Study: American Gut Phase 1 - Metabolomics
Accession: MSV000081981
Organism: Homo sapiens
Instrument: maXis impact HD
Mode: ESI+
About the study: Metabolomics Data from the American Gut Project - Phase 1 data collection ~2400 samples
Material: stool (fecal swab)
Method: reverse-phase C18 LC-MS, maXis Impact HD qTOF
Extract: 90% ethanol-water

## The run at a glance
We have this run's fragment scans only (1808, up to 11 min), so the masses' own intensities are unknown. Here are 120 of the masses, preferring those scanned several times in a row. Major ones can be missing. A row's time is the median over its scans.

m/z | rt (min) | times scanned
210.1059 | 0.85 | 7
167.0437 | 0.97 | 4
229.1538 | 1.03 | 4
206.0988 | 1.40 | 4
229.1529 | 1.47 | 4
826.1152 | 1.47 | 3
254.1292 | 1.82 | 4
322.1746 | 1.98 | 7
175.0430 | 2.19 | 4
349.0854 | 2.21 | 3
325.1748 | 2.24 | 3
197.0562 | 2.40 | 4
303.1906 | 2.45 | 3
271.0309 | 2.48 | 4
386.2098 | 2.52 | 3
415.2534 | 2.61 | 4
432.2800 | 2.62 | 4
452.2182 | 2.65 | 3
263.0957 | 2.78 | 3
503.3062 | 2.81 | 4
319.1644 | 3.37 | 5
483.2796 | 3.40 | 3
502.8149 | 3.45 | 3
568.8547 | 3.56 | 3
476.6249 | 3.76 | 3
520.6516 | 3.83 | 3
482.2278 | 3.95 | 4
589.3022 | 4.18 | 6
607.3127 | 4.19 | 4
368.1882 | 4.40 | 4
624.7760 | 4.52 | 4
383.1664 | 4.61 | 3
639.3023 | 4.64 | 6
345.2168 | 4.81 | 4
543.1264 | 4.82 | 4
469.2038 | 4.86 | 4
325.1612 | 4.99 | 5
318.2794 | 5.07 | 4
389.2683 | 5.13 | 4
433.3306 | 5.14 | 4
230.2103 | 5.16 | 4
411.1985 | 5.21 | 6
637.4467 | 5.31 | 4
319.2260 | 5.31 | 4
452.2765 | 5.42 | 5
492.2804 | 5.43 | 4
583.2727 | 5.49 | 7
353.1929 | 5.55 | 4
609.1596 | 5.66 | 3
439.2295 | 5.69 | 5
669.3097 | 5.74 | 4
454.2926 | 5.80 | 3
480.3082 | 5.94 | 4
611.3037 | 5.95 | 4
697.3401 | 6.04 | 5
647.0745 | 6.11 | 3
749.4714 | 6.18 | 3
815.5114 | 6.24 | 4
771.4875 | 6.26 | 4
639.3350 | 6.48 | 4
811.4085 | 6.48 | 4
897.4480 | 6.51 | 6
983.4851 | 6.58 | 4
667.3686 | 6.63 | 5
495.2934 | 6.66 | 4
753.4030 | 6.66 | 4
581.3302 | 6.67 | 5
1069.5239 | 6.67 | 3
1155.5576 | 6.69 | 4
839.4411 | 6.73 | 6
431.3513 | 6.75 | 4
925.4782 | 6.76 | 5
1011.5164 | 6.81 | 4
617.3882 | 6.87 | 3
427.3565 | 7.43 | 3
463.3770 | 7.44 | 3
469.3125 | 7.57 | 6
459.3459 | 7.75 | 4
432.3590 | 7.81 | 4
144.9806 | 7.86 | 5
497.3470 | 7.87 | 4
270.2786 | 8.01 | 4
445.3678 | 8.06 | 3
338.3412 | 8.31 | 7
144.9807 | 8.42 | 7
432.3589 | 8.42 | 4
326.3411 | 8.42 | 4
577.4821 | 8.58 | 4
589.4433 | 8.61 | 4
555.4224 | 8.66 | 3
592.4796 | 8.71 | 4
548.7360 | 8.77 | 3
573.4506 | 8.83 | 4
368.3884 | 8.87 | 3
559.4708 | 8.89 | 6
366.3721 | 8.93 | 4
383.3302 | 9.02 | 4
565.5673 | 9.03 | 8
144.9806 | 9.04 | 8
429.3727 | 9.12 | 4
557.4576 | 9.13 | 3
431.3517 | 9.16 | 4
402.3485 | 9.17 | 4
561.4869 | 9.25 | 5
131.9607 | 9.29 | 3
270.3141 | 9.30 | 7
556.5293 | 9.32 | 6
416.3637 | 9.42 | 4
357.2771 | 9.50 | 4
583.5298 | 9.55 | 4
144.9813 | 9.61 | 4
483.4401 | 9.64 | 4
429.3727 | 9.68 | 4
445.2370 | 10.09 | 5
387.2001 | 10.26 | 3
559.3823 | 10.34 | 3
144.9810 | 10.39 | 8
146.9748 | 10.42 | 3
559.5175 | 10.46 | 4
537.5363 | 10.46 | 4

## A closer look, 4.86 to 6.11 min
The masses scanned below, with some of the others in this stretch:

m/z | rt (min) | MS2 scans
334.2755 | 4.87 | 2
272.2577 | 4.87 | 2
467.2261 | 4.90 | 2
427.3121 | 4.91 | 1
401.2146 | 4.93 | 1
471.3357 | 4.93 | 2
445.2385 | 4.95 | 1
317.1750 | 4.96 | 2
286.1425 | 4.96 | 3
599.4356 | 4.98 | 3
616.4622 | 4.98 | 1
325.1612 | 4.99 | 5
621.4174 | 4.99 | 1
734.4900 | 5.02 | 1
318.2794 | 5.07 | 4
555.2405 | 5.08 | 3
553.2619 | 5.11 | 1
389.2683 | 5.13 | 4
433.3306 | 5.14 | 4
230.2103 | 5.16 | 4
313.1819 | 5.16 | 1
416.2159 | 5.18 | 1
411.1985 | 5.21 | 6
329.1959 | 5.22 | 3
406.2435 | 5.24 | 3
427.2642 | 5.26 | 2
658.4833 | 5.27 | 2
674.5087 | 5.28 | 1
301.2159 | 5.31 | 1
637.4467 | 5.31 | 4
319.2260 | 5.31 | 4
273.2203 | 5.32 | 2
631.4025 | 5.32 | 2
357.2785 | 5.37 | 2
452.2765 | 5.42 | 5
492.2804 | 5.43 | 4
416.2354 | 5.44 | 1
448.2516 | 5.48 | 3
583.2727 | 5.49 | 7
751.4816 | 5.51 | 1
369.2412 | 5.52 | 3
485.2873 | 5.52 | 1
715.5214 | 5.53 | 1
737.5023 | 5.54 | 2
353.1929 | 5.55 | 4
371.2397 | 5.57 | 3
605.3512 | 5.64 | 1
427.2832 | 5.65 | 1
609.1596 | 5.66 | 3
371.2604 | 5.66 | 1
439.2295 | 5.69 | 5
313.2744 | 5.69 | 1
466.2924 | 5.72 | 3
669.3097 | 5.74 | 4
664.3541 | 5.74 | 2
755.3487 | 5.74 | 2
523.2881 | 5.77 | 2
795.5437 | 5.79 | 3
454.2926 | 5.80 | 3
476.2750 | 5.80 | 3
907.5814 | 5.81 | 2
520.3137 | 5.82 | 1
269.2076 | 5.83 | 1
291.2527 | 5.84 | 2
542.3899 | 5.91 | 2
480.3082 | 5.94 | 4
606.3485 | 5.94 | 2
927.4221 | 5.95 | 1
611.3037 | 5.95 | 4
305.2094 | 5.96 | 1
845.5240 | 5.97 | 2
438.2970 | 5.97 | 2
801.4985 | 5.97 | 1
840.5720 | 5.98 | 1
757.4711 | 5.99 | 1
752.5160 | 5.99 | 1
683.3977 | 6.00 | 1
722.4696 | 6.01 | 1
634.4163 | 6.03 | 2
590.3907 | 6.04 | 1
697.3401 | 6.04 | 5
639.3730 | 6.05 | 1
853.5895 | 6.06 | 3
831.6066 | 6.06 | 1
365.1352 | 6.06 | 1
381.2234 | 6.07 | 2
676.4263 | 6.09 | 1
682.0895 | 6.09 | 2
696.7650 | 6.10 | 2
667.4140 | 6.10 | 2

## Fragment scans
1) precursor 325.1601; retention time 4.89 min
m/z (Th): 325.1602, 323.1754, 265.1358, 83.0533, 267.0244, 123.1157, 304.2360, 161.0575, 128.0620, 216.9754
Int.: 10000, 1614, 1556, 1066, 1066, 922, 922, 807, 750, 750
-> Ion formula probably C15H26NaO6+. This scan alone may not settle the call.

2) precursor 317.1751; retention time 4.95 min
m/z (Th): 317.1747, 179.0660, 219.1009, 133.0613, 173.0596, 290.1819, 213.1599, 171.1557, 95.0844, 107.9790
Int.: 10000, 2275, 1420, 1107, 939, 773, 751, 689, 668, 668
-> Ion formula probably C19H25O4+.

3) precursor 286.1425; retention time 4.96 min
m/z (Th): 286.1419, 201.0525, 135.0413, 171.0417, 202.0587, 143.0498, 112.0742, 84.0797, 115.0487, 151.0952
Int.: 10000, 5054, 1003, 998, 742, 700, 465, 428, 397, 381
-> Ion formula C17H20NO3+; adduct and structure open. This scan alone may not settle the call.

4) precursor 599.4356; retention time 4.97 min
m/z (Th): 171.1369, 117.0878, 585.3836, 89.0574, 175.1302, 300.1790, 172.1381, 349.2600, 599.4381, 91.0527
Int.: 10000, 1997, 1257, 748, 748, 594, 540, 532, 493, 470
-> Tentatively PPG (10), CC(O)COC(C)COC(C)COC(C)COC(C)COC(C)COC(C)COC(C)COC(C)COC(C)CO or a related isomer (C30H62O11, [M+H]+). This scan alone may not settle the call.
Peak formulas, by exact mass: 171.1369 C10H19O2+ | 599.4381 C30H63O11+ precursor
Candidates for C30H62O11 [M+H]+, with the chance of each: PPG (10), CC(O)COC(C)COC(C)COC(C)COC(C)COC(C)COC(C)COC(C)COC(C)COC(C)CO: 0.42 | CC(O)COC(C)COC(C)COC(C)COC(C)COCC(C)OCC(C)OCC(C)OCC(C)OCC(C)O: 0.16 | other: 0.42

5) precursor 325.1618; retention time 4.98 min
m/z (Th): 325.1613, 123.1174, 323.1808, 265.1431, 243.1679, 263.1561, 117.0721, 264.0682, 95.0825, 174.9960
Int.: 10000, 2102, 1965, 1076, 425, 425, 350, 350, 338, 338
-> Ion formula probably C15H26NaO6+.

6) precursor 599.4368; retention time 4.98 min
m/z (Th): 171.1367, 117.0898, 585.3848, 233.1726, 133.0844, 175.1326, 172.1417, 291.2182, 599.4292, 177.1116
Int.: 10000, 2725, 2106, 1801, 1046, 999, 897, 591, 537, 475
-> Likely PPG (10), CC(O)COC(C)COC(C)COC(C)COC(C)COC(C)COC(C)COC(C)COC(C)COC(C)CO or a close isomer (C30H62O11, [M+H]+). This scan alone may not settle the call.
Peak formulas, by exact mass: 117.0898 C6H13O2+ | 171.1367 C10H19O2+ | 175.1326 C9H19O3+ | 599.4292 C30H63O11+ precursor
Candidates for C30H62O11 [M+H]+, with the chance of each: PPG (10), CC(O)COC(C)COC(C)COC(C)COC(C)COC(C)COC(C)COC(C)COC(C)COC(C)CO: 0.42 | CC(O)COC(C)COC(C)COC(C)COC(C)COCC(C)OCC(C)OCC(C)OCC(C)OCC(C)O: 0.14 | other: 0.44

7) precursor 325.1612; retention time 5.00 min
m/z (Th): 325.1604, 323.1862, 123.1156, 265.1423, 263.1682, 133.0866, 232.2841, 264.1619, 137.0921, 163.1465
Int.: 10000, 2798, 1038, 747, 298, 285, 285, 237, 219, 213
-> Ion formula probably C15H26NaO6+. This scan alone may not settle the call.

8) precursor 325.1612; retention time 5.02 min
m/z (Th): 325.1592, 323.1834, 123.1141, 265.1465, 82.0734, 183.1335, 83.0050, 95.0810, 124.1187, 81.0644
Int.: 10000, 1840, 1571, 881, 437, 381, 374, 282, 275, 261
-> Ion formula probably C15H26NaO6+. This scan alone may not settle the call.

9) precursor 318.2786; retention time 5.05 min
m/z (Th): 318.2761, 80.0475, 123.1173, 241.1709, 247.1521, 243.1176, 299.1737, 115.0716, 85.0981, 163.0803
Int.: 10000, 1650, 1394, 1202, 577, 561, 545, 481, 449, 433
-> Low-mass fragments fit 123.1173 C9H15+. Formula: undetermined. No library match.

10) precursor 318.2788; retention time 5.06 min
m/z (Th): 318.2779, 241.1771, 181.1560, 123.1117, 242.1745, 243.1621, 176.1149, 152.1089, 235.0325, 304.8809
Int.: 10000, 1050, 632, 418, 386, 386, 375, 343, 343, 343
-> Ion formula probably C21H36NO+.

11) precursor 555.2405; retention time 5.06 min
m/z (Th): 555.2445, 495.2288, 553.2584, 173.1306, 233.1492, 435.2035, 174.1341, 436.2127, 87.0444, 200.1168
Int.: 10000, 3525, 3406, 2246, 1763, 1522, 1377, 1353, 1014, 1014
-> Low-mass fragments fit 174.1341 C6H16N5O+, 87.0444 C4H7O2+. Formula: undetermined. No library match.

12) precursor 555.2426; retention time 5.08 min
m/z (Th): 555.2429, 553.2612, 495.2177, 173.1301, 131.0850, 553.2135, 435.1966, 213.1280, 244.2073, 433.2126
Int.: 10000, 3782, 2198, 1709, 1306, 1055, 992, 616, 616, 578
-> Ion formula probably C25H40NaO12+. This scan alone may not settle the call.

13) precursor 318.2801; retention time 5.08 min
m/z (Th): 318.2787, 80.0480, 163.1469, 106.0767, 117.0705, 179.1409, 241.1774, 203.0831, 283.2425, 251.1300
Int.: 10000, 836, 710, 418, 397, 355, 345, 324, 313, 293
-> Ion formula probably C21H36NO+. This scan alone may not settle the call.

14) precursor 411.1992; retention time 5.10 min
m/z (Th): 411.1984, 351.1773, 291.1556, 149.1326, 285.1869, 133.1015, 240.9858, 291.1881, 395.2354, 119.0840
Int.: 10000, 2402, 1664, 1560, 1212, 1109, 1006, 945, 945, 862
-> Ion formula probably C19H32NaO8+.

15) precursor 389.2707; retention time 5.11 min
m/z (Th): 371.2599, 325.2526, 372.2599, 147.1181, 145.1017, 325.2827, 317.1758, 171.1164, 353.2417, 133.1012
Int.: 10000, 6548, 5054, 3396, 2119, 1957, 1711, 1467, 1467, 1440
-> Ion formula C24H37O4+; adduct and structure open. This scan alone may not settle the call.

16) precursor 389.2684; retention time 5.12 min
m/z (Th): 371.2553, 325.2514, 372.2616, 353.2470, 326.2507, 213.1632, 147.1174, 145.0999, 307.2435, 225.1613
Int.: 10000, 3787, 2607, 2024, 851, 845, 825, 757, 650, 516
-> Ion formula C24H37O4+; adduct and structure open.
Peak formulas, by exact mass: 145.0999 C11H13+ | 147.1174 C11H15+ | 213.1632 C16H21+ (C8H16O4 lost) | 325.2514 C23H33O+ (CH2O2 + H2O lost) | 353.2470 C24H33O2+ (2 H2O lost) | 371.2553 C24H35O3+ (H2O lost)

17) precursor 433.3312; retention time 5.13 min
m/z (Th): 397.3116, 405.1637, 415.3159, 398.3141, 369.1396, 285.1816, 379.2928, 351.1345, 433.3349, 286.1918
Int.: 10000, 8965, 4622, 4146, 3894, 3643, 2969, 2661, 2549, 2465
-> Ion formula C27H45O4+; adduct and structure open. Some main peaks are unassigned, so the spectrum may be mixed.

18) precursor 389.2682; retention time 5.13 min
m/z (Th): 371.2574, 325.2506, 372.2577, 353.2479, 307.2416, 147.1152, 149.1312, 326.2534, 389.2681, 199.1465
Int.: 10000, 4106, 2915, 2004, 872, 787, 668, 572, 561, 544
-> Ion formula C24H37O4+; adduct and structure open.
Peak formulas, by exact mass: 149.1312 C11H17+ | 199.1465 C15H19+ (C9H18O4 lost) | 307.2416 C23H31+ | 325.2506 C23H33O+ (CH2O2 + H2O lost) | 353.2479 C24H33O2+ (2 H2O lost) | 371.2574 C24H35O3+ (H2O lost) | 389.2681 C24H37O4+ precursor

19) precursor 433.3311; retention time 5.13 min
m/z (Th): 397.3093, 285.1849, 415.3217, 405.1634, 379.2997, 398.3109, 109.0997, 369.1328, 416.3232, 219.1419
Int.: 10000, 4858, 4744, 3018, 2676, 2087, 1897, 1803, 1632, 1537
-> Ion formula C27H45O4+; adduct and structure open. Some main peaks are unassigned, so the spectrum may be mixed.

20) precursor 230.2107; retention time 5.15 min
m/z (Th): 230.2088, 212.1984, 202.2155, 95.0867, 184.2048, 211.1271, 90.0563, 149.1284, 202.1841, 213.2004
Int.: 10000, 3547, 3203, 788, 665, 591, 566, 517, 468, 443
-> Precursor loses CO to 202.2155, CH2O2 to 184.2048. Formula: undetermined. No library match.

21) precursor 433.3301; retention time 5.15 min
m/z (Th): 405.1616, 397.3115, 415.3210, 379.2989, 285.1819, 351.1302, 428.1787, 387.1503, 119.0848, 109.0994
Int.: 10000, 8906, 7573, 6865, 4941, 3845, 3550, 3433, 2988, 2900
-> Ion formula C27H45O4+; adduct and structure open. Some main peaks are unassigned, so the spectrum may be mixed.

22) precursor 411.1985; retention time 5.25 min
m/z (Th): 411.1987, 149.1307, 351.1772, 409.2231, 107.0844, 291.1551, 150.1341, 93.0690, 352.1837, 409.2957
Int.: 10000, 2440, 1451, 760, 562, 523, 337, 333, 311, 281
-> Ion C19H32NaO8+, likely [M+Na]+ of C19H32O8; structure open.
Peak formulas, by exact mass: 93.0690 C7H9+ | 107.0844 C8H11+ | 291.1551 C15H24NaO4+ (C4H8O4 lost) | 351.1772 C17H28NaO6+ (C2H4O2 lost) | 411.1987 C19H32NaO8+ precursor

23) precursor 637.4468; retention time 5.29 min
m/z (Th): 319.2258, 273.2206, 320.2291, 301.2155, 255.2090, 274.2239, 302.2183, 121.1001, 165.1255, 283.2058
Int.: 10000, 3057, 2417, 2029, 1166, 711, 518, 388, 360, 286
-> Ion formula C40H61O6+; adduct and structure open.
Peak formulas, by exact mass: 255.2090 C19H27+ | 273.2206 C19H29O+ | 301.2155 C20H29O2+ | 319.2258 C20H31O3+

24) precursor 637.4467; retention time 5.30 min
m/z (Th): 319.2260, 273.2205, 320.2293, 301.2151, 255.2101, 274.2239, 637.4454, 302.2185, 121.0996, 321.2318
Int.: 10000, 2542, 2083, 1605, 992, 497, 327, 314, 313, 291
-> Ion formula C40H61O6+; adduct and structure open.
Peak formulas, by exact mass: 255.2101 C19H27+ | 273.2205 C19H29O+ | 301.2151 C20H29O2+ | 319.2260 C20H31O3+ | 637.4454 C40H61O6+ precursor

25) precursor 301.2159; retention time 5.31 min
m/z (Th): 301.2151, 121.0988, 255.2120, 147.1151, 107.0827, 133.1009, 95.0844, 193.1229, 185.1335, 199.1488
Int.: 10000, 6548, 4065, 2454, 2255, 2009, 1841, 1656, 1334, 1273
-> Ion formula C20H29O2+; adduct and structure open.

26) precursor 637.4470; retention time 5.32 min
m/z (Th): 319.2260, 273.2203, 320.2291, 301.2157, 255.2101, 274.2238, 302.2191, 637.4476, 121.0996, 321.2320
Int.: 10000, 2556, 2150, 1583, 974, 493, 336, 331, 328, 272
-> Ion formula C40H61O6+; adduct and structure open.
Peak formulas, by exact mass: 255.2101 C19H27+ | 273.2203 C19H29O+ | 301.2157 C20H29O2+ | 319.2260 C20H31O3+ | 637.4476 C40H61O6+ precursor

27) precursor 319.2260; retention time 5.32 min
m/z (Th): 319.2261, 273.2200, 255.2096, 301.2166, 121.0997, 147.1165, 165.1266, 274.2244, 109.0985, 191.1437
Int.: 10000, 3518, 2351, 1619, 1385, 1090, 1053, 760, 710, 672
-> Ion formula C20H31O3+; adduct and structure open.
Peak formulas, by exact mass: 147.1165 C11H15+ (C9H16O3 lost) | 165.1266 C11H17O+ (C9H14O2 lost) | 191.1437 C13H19O+ (C7H12O2 lost) | 255.2096 C19H27+ (CH2O2 + H2O lost) | 273.2200 C19H29O+ (CH2O2 lost) | 301.2166 C20H29O2+ (H2O lost) | 319.2261 C20H31O3+ precursor

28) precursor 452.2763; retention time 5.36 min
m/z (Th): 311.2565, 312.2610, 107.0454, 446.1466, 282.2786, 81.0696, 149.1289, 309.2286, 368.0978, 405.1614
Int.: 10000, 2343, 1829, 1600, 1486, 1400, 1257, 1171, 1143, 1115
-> LPE 16:1, C21H42NO7P, [M+H]+; lysophosphatidylethanolamine by its class-specific fragments. The chain is known only by its carbons and double bonds.
Peak formulas, by exact mass: 81.0696 C6H9+ | 282.2786 C18H36NO+ (C3H7O6P lost) | 309.2286 C18H31NO3+• | 311.2565 C19H35O3+ (C2H8NO4P lost)

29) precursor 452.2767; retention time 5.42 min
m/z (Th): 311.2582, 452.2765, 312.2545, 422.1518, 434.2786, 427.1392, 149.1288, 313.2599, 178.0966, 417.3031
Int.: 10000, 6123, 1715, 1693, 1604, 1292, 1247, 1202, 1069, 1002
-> [M+H]+ of LPE 16:1, C21H42NO7P (rule-based lipid annotation).
Peak formulas, by exact mass: 311.2582 C19H35O3+ (C2H8NO4P lost) | 312.2545 C18H34NO3+ (C3H9O4P lost) | 452.2765 C21H43NO7P+ precursor

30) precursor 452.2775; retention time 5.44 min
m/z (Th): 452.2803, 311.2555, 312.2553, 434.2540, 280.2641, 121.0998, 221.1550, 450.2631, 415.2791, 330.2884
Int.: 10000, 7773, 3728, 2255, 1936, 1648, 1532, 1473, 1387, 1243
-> Lipid: LPE 16:1 (C21H42NO7P, [M+H]+). Double-bond position and branching are not determined.
Peak formulas, by exact mass: 280.2641 C18H34NO+ (C3H9O6P lost) | 311.2555 C19H35O3+ (C2H8NO4P lost) | 452.2803 C21H43NO7P+ precursor

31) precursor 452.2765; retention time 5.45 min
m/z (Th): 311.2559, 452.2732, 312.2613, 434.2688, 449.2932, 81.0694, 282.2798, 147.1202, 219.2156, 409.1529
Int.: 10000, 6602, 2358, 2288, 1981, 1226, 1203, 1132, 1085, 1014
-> [M+H]+ of LPE 16:1, C21H42NO7P (rule-based lipid annotation). The chain is known only by its carbons and double bonds.
Peak formulas, by exact mass: 81.0694 C6H9+ | 282.2798 C18H36NO+ (C3H7O6P lost) | 311.2559 C19H35O3+ (C2H8NO4P lost) | 452.2732 C21H43NO7P+ precursor

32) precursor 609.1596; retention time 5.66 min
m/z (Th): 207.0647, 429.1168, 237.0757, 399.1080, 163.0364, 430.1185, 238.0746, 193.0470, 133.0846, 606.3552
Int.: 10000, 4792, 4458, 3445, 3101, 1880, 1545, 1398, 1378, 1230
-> Ion C31H29O13+, likely [M+H]+ of C31H28O13; structure open.
Peak formulas, by exact mass: 207.0647 C11H11O4+ | 237.0757 C12H13O5+ | 399.1080 C21H19O8+ | 429.1168 C22H21O9+ (C9H8O4 lost)

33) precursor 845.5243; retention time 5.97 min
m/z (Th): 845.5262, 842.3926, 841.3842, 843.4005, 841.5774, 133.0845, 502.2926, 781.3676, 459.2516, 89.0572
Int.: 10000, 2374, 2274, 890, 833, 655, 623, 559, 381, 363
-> Formula: undetermined. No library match.

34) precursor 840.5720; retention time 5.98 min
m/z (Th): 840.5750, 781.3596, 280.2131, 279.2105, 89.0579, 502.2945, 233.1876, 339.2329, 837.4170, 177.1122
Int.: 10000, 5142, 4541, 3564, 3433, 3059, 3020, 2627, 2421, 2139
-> Formula: undetermined. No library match.

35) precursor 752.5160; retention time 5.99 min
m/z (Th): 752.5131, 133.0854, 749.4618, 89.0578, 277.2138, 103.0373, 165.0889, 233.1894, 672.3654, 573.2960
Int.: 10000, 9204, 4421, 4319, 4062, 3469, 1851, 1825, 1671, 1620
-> Ion formula probably C38H74NO13+.

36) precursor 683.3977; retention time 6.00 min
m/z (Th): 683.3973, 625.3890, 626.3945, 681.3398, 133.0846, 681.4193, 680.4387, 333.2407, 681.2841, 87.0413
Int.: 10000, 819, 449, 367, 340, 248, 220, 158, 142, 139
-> Formula: undetermined. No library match.

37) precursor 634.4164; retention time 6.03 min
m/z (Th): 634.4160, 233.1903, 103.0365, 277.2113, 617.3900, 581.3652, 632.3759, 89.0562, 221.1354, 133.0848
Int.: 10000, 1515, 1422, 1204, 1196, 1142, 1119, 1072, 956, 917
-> Precursor loses NH3 to 617.3900. Formula: undetermined. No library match.

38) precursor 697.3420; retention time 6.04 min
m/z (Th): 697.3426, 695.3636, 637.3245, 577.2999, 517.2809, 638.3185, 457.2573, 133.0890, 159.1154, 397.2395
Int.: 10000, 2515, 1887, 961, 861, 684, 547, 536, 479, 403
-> Ion formula probably C33H54NaO14+. This scan alone may not settle the call.

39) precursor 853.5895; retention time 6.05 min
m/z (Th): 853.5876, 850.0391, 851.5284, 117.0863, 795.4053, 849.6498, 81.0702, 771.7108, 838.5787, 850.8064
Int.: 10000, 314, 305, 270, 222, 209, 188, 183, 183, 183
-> Ion formula probably C42H86NaO15+. This ion alone may not settle the call.

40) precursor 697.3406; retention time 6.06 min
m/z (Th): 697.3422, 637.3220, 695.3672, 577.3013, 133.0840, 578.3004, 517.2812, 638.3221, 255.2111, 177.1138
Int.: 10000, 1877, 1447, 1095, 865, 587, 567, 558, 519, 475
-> Ion formula probably C33H54NaO14+. This scan alone may not settle the call.
Peak formulas, by exact mass: 255.2111 C19H27+ | 517.2812 C22H45O13+ (C11H9NaO lost) | 577.3013 C31H45O10+ | 638.3221 C31H51NaO12+• | 697.3422 C33H54NaO14+ precursor

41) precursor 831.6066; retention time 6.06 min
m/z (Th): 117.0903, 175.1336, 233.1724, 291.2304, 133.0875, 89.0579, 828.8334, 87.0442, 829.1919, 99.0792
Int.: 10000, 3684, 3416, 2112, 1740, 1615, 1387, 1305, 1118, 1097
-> [M+H]+ of C42H86O15, probably CC(O)COC(C)COC(C)COC(C)COC(C)COC(C)COC(C)COC(C)COC(C)COC(C)COC(C)COC(C)COC(C)COC(C)CO. This scan alone may not settle the call.
Peak formulas, by exact mass: 87.0442 C4H7O2+ | 99.0792 C6H11O+ | 117.0903 C6H13O2+ | 175.1336 C9H19O3+ | 291.2304 C19H31O2+
Candidates for C42H86O15 [M+H]+, with the chance of each: CC(O)COC(C)COC(C)COC(C)COC(C)COC(C)COC(C)COC(C)COC(C)COC(C)COC(C)COC(C)COC(C)COC(C)CO: 0.71 | other: 0.29

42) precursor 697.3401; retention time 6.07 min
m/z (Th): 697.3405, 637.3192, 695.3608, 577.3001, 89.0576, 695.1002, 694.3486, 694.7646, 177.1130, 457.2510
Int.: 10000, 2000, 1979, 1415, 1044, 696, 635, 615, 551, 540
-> Ion formula probably C33H54NaO14+. This scan alone may not settle the call.

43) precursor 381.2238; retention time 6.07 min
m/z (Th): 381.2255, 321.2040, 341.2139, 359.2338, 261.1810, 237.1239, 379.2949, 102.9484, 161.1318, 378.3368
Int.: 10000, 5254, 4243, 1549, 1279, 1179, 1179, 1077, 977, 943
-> Ion formula probably C19H34NaO6+. This scan alone may not settle the call.

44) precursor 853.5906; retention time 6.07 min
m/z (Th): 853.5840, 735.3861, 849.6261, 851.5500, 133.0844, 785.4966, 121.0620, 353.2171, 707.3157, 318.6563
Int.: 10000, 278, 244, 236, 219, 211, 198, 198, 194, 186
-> Comes out with scan 41, and together they fit one molecule, C42H86O15, as [M+H]+ there and [M+Na]+ here. That would make the ion C42H86NaO15+.

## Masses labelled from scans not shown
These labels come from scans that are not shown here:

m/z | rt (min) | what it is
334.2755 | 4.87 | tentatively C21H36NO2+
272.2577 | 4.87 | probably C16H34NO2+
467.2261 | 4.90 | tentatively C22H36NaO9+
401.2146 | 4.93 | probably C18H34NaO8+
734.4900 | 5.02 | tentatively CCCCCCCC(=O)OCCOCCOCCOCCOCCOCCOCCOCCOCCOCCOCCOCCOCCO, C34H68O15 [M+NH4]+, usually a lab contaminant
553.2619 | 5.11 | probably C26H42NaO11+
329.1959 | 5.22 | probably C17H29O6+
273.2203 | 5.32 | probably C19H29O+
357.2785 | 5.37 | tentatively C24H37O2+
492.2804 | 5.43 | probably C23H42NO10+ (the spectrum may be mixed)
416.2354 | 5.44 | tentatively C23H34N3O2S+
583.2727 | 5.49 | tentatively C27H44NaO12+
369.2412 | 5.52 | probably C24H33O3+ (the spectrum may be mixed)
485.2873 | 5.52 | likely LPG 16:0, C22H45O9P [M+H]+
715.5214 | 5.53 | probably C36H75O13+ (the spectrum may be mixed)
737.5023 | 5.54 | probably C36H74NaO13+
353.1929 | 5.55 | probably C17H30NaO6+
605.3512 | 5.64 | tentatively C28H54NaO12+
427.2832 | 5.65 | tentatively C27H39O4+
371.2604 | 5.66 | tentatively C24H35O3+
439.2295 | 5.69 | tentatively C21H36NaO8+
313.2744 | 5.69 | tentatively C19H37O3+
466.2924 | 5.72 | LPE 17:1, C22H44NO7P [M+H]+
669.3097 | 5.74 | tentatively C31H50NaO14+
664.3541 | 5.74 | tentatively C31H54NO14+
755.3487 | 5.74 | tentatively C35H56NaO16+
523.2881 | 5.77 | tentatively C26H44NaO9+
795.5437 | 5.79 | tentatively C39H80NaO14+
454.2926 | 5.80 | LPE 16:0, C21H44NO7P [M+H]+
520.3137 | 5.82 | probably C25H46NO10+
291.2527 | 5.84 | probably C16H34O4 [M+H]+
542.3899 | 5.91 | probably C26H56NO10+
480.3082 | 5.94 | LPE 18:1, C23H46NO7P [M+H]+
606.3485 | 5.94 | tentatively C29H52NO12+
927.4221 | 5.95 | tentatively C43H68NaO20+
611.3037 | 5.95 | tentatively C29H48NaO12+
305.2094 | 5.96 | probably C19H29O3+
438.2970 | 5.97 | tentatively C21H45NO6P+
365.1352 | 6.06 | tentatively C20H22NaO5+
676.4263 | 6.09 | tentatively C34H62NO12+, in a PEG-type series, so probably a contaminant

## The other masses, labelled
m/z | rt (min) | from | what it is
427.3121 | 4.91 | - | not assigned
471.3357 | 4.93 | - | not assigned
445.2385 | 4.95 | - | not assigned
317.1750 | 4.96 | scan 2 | tentatively C19H25O4+
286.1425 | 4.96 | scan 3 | probably C17H20NO3+
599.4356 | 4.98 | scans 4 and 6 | likely PPG (10) or an isomer, C30H62O11 [M+H]+, usually a lab contaminant
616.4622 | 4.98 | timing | probably [M+NH4]+ of the molecule that gives 599.4356 (likely PPG (10) or an isomer), usually a lab contaminant
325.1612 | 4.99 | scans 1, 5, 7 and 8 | tentatively C15H26NaO6+
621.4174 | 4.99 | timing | probably [M+Na]+ of the molecule that gives 599.4356 (likely PPG (10) or an isomer), usually a lab contaminant
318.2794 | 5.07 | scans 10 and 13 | tentatively C21H36NO+
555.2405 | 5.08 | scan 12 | tentatively C25H40NaO12+
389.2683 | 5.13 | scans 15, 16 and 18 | probably C24H37O4+
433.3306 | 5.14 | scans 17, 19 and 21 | probably C27H45O4+ (the spectrum may be mixed)
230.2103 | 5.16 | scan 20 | not assigned
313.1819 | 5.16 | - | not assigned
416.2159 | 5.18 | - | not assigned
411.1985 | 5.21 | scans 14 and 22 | probably C19H32O8 [M+Na]+
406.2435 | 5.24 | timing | probably [M+NH4]+ of the molecule that gives 411.1985 (C19H32O8)
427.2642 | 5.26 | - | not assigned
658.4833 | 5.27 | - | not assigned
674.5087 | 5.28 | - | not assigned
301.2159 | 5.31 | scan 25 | probably C20H29O2+
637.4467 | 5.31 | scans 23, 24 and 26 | C40H61O6+
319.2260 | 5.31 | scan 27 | C20H31O3+
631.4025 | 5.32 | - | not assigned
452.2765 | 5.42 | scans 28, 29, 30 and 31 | LPE 16:1, C21H42NO7P [M+H]+
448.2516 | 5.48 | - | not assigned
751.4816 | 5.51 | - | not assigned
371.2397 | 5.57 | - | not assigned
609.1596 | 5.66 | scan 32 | probably C31H28O13 [M+H]+
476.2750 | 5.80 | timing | probably [M+Na]+ of the molecule that gives 454.2926 (LPE 16:0)
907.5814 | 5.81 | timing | probably [2M+H]+ of the molecule that gives 454.2926 (LPE 16:0)
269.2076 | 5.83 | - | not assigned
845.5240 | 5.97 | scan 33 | not assigned
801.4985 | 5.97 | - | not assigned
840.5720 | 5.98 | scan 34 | not assigned
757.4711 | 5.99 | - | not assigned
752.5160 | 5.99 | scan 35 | tentatively C38H74NO13+
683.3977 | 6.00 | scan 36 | not assigned
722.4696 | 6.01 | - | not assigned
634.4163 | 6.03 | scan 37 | not assigned
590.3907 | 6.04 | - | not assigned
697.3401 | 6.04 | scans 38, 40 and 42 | tentatively C33H54NaO14+
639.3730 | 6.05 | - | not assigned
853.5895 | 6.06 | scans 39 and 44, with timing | probably [M+Na]+ of the molecule that gives 831.6066 (C42H86O15), usually a lab contaminant
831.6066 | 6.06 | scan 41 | likely CC(O)COC(C)COC(C)COC(C)COC(C)COC(C)COC(C)COC(C)COC(C)COC(C)COC(C)COC(C)COC(C)COC(C)CO, C42H86O15 [M+H]+, usually a lab contaminant
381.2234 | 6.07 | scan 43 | tentatively C19H34NaO6+
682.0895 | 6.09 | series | probably a PEG-type polymer or detergent, in a series with steps of C2H4O
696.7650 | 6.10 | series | probably a PEG-type polymer or detergent, in a series with steps of C2H4O
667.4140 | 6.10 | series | probably a PEG-type polymer or detergent, in a series with steps of C2H4O

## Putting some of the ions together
- At 4.98 min, 3 masses probably come from one molecule, likely PPG (10) or an isomer (C30H62O11), usually a lab contaminant: 599.4356 [M+H]+, 621.4174 [M+Na]+ and 616.4622 [M+NH4]+.
- At 5.21 min, 2 masses probably come from one molecule, C19H32O8: 411.1985 [M+Na]+ and 406.2435 [M+NH4]+.
- At 5.80 min, 3 masses probably come from one molecule, LPE 16:0 (C21H44NO7P): 454.2926 [M+H]+, 476.2750 [M+Na]+ and 907.5814 [2M+H]+.
- At 6.06 min, 2 masses probably come from one molecule, likely CC(O)COC(C)COC(C)COC(C)COC(C)COC(C)COC(C)COC(C)COC(C)COC(C)COC(C)COC(C)COC(C)COC(C)CO (C42H86O15), usually a lab contaminant: 831.6066 [M+H]+ and 853.5895 [M+Na]+.